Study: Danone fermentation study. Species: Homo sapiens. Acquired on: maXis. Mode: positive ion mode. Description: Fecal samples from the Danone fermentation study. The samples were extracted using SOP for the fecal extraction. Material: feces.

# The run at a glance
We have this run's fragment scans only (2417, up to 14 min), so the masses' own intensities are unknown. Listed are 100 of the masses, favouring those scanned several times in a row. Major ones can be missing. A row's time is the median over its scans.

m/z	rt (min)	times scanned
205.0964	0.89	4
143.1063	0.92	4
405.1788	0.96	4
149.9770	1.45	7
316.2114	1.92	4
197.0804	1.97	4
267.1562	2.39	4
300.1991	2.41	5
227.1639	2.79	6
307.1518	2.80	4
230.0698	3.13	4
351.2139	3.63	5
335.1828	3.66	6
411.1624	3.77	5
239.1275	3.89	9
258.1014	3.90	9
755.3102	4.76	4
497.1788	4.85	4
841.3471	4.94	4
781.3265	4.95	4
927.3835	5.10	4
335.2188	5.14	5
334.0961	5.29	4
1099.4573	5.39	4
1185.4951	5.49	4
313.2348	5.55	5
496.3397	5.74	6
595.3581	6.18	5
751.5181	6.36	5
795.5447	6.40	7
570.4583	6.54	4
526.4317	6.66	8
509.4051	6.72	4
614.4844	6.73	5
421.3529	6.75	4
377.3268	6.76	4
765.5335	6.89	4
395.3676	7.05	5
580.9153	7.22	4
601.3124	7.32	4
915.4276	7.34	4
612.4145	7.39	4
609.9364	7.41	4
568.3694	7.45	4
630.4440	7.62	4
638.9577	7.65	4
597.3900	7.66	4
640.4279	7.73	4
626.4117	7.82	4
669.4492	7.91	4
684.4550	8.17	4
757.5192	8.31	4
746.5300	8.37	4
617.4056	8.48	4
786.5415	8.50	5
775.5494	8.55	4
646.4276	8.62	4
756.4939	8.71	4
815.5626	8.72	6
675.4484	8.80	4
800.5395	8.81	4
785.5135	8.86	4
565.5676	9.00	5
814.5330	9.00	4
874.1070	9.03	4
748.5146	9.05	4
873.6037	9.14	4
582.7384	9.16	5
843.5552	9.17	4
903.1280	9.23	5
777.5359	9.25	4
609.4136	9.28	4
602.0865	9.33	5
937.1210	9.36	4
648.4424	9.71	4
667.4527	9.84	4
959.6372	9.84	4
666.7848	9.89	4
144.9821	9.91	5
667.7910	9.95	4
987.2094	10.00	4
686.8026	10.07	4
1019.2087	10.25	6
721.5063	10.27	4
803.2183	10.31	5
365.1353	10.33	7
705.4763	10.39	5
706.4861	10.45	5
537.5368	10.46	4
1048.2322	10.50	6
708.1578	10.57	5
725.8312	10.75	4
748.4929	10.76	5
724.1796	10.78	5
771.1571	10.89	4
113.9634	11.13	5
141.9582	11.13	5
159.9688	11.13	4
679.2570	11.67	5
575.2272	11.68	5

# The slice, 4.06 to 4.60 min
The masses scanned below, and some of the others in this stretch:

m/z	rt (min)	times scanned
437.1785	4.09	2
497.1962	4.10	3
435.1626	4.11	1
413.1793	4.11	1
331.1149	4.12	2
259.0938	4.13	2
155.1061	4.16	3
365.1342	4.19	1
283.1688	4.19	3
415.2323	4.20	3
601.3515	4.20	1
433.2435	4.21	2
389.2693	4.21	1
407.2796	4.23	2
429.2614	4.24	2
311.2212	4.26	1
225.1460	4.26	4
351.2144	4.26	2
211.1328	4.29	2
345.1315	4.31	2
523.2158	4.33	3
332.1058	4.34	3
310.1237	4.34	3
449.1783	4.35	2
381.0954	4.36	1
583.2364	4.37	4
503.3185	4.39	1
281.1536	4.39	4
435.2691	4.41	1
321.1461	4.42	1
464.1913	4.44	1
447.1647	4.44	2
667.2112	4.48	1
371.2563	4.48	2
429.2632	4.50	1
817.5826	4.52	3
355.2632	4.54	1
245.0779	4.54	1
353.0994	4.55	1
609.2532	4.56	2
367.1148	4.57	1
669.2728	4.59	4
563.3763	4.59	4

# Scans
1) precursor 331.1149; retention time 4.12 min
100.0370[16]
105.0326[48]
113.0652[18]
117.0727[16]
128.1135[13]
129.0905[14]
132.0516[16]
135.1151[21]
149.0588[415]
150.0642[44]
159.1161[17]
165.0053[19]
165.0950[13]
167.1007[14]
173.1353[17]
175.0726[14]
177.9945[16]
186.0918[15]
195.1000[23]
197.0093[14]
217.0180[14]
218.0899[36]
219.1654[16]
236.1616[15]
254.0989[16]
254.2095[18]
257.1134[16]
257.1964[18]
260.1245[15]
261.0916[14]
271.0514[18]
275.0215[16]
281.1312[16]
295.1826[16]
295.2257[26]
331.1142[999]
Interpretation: Tentative composition C16H20NaO6+.
Fragment ions:
- m/z 105.0326 C7H5O+
- m/z 149.0588 C9H9O2+
- m/z 159.1161 C12H15+
- m/z 195.1000 C9H16NaO3+
- m/z 331.1142 C16H20NaO6+ (precursor)

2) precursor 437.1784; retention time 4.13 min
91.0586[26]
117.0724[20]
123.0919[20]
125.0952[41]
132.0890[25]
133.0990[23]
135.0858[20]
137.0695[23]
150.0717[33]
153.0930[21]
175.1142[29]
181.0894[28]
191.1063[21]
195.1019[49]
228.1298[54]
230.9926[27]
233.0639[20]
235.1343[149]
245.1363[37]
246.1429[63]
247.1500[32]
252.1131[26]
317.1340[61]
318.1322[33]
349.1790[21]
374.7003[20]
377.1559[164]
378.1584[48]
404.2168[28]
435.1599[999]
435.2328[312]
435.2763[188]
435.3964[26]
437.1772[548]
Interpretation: Ion C20H30NaO9+, likely [M+Na]+ of C20H30O9; structure open.

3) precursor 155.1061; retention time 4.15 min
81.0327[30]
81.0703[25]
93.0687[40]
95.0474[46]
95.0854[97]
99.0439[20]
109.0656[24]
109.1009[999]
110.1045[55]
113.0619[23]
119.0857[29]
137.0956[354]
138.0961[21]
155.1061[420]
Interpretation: Ion C9H15O2+, likely [M+H]+ of C9H14O2; structure open.
Fragment ions:
- m/z 95.0854 C7H11+
- m/z 109.1009 C8H13+
- m/z 137.0956 C9H13O+
- m/z 155.1061 C9H15O2+ (precursor)
Possible structures for C9H14O2 [M+H]+ (probability):
- 2-nonen-4-olide, CCCCCC1C=CC(=O)O1 43%
- 2-butan-2-yl-2,3-dihydropyran-6-one, CCC(C)C1CC=CC(=O)O1 5%
- 2-butyl-3-methyl-2H-furan-5-one, CCCCC1OC(=O)C=C1C 3%
- not listed 49%

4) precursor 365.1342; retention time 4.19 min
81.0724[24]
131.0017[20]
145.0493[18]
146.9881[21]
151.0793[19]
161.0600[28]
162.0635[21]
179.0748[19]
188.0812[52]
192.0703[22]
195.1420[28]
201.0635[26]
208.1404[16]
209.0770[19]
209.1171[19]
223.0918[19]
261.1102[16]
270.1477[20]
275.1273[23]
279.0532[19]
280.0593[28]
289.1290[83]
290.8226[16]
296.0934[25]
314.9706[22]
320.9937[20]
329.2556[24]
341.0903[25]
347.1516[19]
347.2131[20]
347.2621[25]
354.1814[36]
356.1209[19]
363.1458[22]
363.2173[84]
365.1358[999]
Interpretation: Tentative composition C20H22NaO5+. A better scan would help confirm this.

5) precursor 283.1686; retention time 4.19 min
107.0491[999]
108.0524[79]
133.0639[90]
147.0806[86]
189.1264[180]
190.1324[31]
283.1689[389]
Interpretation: Composition C19H23O2+; not identified further.
Fragment ions:
- m/z 107.0491 C7H7O+
- m/z 133.0639 C9H9O+
- m/z 147.0806 C10H11O+
- m/z 189.1264 C13H17O+
- m/z 283.1689 C19H23O2+ (precursor)
Possible structures for C19H24O3 [M+H-H2O]+ (probability):
- Centrolobol, Oc1ccc(CCCCC(O)CCc2ccc(O)cc2)cc1 10%
- not listed 90%

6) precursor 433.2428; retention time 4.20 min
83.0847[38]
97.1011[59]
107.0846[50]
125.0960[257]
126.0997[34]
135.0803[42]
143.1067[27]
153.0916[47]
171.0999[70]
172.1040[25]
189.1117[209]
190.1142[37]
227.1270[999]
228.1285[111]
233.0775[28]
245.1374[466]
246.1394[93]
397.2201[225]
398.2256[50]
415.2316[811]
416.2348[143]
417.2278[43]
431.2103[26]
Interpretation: Tentative composition C21H37O9+.
Fragment ions:
- m/z 97.1011 C7H13+
- m/z 107.0846 C8H11+
- m/z 125.0960 C8H13O+
- m/z 135.0803 C9H11O+
- m/z 153.0916 C9H13O2+
- m/z 189.1117 C9H17O4+
- m/z 227.1270 C12H19O4+
- m/z 245.1374 C12H21O5+
- m/z 397.2201 C21H33O7+
- m/z 415.2316 C21H35O8+

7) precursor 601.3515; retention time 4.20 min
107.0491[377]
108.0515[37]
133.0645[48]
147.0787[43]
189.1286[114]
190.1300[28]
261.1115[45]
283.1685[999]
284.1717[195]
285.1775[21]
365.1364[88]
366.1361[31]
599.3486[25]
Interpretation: Tentative composition C38H49O6+.
Fragment ions:
- m/z 107.0491 C7H7O+
- m/z 133.0645 C9H9O+
- m/z 261.1115 C15H17O4+
- m/z 283.1685 C19H23O2+
- m/z 365.1364 C22H21O5+

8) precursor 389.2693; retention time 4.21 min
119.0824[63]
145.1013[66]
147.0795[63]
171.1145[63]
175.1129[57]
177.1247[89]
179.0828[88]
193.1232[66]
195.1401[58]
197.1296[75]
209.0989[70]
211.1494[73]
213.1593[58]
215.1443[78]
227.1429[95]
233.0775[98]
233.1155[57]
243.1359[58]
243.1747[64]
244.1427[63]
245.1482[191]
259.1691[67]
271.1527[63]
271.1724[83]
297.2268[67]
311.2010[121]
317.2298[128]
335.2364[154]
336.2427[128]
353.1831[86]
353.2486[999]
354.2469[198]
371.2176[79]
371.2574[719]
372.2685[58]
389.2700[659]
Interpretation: Ion C24H37O4+, likely [M+H]+ of C24H36O4; structure open. Class: Steroids and steroid derivatives. A better scan would help confirm this.
Fragment ions:
- m/z 145.1013 C11H13+
- m/z 147.0795 C10H11O+
- m/z 193.1232 C12H17O2+
- m/z 227.1429 C16H19O+
- m/z 233.1155 C14H17O3+
- m/z 243.1747 C17H23O+
- m/z 259.1691 C17H23O2+
- m/z 311.2010 C21H27O2+
- m/z 335.2364 C24H31O+
- m/z 336.2427 C24H32O+•
- m/z 353.2486 C24H33O2+
- m/z 371.2574 C24H35O3+
- m/z 389.2700 C24H37O4+ (precursor)
Possible structures for C24H36O4 [M+H]+ (probability):
- 3,12-Diketocholanic acid, CC(CCC(=O)O)C1CCC2C3CCC4CC(=O)CCC4(C)C3CC(=O)C12C 29%
- 7,12-Dioxo-5beta-cholan-24-oic acid, CC(CCC(=O)O)C1CCC2C3C(=O)CC4CCCCC4(C)C3CC(=O)C12C 4%
- not listed 67%

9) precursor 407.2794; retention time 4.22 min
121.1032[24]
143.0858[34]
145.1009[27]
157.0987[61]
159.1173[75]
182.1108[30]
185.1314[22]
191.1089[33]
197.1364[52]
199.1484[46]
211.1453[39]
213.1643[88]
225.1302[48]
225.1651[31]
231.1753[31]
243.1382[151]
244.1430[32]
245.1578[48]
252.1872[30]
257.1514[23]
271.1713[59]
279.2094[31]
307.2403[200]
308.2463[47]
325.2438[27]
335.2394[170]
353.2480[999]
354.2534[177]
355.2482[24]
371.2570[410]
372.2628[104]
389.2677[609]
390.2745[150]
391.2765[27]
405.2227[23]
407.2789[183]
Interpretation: [M+H]+ of C24H38O5. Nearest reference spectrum 3-alpha-7-beta-12-keto, CC(CCC(=O)O)C1CCC2C3C(O)CC4CC(O)CCC4(C)C3CC(=O)C12C; the fit is partial, so an isomer is as likely. The isomer 7-Ketodeoxycholic acid (CC(CCC(=O)O)C1CCC2C3C(=O)CC4CC(O)CCC4(C)C3CC(O)C12C) fits about as well. (Steroids and steroid derivatives).
Fragment ions:
- m/z 143.0858 C11H11+
- m/z 145.1009 C11H13+
- m/z 159.1173 C12H15+
- m/z 185.1314 C14H17+
- m/z 199.1484 C15H19+
- m/z 213.1643 C16H21+
- m/z 231.1753 C16H23O+
- m/z 307.2403 C23H31+
- m/z 353.2480 C24H33O2+
- m/z 389.2677 C24H37O4+
- m/z 407.2789 C24H39O5+ (precursor)

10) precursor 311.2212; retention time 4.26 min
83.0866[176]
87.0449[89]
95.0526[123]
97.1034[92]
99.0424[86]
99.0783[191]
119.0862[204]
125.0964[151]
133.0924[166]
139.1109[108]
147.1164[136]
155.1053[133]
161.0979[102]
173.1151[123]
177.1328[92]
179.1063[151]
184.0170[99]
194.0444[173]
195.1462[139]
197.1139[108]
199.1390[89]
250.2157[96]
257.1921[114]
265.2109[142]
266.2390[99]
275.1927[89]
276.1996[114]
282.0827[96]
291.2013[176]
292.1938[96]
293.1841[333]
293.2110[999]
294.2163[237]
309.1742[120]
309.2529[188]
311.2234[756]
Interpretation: Ion C18H31O4+, likely [M+H]+ of C18H30O4; structure open.

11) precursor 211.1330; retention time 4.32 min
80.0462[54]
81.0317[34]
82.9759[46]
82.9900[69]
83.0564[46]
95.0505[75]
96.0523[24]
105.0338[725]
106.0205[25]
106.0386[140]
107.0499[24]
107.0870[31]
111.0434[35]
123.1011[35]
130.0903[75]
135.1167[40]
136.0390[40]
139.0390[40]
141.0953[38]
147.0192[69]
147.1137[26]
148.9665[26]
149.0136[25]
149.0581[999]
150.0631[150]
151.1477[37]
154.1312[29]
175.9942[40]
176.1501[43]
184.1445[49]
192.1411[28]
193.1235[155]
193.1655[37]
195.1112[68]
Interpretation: Composition C12H19O3+; not identified further. A better scan would help confirm this. Much of the strong signal is not assigned to this ion.

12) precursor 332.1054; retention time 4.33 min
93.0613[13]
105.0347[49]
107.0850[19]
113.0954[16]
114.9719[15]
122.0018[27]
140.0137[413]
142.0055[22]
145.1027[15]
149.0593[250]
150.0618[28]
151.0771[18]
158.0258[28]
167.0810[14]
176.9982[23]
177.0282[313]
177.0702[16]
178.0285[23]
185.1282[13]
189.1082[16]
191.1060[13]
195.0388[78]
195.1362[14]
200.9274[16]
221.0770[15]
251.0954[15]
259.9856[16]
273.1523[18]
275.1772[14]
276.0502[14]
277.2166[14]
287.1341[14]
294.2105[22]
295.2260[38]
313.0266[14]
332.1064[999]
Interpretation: Ion C18H19ClNO3+, likely [M+H]+ of C18H18ClNO3; structure open. A better scan would help confirm this.
Fragment ions:
- m/z 107.0850 C8H11+
- m/z 142.0055 C6H5ClNO+
- m/z 149.0593 C9H9O2+
- m/z 332.1064 C18H19ClNO3+ (precursor)

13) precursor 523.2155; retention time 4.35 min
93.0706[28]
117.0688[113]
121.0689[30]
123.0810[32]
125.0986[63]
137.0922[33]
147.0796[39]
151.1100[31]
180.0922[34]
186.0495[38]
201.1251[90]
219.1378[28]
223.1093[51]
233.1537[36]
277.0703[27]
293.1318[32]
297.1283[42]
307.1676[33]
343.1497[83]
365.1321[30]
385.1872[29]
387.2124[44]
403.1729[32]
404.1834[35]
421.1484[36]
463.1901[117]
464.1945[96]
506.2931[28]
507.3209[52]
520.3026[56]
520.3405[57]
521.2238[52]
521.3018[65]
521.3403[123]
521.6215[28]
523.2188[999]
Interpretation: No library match. No confident formula. Mass differences fit C6H12O6 to 343.1497. Low-mass fragments fit 123.0810 C8H11O+, 117.0688 C9H9+, 93.0706 C7H9+.

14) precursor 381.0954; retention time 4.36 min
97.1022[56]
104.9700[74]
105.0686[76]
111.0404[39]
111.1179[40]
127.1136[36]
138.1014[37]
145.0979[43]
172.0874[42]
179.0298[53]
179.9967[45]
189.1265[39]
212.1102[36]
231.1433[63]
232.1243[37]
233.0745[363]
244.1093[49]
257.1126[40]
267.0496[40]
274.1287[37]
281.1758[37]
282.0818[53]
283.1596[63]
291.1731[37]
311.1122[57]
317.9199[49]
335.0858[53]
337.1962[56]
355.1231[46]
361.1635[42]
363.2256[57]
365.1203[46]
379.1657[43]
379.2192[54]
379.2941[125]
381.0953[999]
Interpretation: Tentative composition C19H18NaO7+. A better scan would help confirm this.

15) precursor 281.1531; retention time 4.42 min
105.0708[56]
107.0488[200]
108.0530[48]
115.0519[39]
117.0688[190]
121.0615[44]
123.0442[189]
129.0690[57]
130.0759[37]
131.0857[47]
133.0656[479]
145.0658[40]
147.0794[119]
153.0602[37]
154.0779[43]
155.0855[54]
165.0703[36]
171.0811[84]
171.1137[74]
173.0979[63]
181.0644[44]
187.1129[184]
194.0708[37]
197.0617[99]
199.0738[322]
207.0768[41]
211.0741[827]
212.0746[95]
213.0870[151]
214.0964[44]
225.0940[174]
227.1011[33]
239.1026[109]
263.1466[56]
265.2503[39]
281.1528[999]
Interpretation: Ion C19H21O2+, likely [M+H]+ of C19H20O2; structure open.

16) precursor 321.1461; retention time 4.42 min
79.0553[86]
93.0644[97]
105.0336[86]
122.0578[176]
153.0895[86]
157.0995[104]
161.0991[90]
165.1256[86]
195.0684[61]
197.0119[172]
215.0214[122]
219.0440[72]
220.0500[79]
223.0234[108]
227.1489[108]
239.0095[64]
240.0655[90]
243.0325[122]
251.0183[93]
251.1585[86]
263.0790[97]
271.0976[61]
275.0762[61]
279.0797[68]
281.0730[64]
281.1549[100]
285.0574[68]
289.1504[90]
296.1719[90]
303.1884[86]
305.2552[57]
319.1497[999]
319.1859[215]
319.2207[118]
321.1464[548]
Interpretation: Tentative composition C19H22NaO3+. This ion alone may not settle the call.

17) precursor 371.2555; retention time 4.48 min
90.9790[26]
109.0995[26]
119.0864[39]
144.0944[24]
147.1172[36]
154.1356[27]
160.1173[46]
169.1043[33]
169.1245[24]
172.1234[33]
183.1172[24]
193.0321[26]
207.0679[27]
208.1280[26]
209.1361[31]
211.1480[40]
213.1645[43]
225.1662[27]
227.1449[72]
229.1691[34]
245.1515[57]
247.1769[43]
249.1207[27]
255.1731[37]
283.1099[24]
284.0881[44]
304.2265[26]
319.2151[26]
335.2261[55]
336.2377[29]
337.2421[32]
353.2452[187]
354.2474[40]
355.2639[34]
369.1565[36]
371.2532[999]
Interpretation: Tentative composition C22H36NaO3+.

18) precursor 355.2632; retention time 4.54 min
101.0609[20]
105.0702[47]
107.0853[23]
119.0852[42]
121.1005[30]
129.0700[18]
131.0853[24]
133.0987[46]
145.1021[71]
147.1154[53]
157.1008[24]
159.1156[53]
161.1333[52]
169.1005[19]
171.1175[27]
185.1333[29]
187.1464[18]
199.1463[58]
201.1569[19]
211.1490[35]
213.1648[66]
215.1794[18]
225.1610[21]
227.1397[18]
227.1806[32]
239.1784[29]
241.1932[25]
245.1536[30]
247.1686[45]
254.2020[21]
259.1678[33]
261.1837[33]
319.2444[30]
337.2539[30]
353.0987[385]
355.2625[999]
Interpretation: Tentative composition C24H35O2+. A better scan would help confirm this.

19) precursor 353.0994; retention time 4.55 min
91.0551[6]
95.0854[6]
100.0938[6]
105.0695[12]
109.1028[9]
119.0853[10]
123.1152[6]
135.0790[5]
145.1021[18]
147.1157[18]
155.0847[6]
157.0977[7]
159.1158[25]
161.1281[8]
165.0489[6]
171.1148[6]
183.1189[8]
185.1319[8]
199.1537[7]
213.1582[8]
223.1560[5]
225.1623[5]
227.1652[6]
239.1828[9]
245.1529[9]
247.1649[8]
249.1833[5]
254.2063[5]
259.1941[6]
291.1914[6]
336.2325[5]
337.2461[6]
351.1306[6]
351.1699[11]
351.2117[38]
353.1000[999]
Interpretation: Tentative composition C18H18NaO6+.

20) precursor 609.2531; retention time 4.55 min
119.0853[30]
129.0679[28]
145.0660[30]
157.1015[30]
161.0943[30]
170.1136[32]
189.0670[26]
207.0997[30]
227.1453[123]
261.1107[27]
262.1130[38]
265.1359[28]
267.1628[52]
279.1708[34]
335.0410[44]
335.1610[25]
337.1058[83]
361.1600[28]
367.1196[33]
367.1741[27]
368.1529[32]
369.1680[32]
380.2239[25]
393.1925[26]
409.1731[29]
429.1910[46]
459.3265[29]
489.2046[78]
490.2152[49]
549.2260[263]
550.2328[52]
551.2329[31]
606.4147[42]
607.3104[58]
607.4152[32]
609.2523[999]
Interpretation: Tentative composition C28H42NaO13+. A better scan would help confirm this.

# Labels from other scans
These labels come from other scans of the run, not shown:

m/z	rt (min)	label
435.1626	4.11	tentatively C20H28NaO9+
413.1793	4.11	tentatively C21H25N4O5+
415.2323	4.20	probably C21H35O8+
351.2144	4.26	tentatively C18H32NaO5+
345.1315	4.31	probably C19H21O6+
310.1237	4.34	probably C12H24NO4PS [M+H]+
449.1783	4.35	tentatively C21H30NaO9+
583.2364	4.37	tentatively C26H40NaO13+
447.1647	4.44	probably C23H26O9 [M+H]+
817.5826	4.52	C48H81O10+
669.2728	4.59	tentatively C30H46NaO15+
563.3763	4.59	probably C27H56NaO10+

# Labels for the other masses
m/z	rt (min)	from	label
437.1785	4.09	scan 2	probably C20H30O9 [M+Na]+
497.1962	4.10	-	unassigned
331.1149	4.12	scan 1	tentatively C16H20NaO6+
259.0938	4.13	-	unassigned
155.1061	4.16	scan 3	probably C9H14O2 [M+H]+
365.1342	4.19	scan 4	tentatively C20H22NaO5+
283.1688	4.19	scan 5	C19H23O2+
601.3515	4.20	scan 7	tentatively C38H49O6+
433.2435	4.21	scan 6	tentatively C21H37O9+
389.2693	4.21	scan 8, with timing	probably [M+H-H2O]+ of the molecule that gives 407.2796 (tentatively 3-alpha-7-beta-12-keto or an isomer)
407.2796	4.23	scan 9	tentatively 3-alpha-7-beta-12-keto or an isomer, C24H38O5 [M+H]+
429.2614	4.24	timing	probably [M+Na]+ of the molecule that gives 407.2796 (tentatively 3-alpha-7-beta-12-keto or an isomer)
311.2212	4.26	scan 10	probably C18H30O4 [M+H]+
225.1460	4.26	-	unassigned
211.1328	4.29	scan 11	probably C12H19O3+ (the spectrum may be mixed)
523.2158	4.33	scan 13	unassigned
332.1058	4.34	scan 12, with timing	probably C18H18ClNO3 [M+H]+, though it may just be [M+Na]+ of the molecule that gives 310.1237 (C12H24NO4PS)
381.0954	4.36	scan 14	tentatively C19H18NaO7+
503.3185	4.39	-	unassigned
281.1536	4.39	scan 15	probably C19H20O2 [M+H]+
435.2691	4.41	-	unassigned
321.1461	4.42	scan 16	tentatively C19H22NaO3+
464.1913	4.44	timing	probably [M+NH4]+ of the molecule that gives 447.1647 (C23H26O9)
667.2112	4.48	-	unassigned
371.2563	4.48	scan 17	tentatively C22H36NaO3+
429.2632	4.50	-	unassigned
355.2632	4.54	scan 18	tentatively C24H35O2+
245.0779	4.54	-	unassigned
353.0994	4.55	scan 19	tentatively C18H18NaO6+
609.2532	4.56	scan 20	tentatively C28H42NaO13+
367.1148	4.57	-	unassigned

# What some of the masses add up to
- At 4.23 min, 3 masses probably come from one molecule, tentatively 3-alpha-7-beta-12-keto or an isomer (C24H38O5): 407.2796 [M+H]+, 429.2614 [M+Na]+ and 389.2693 [M+H-H2O]+.
- At 4.44 min, 2 masses probably come from one molecule, C23H26O9: 447.1647 [M+H]+ and 464.1913 [M+NH4]+.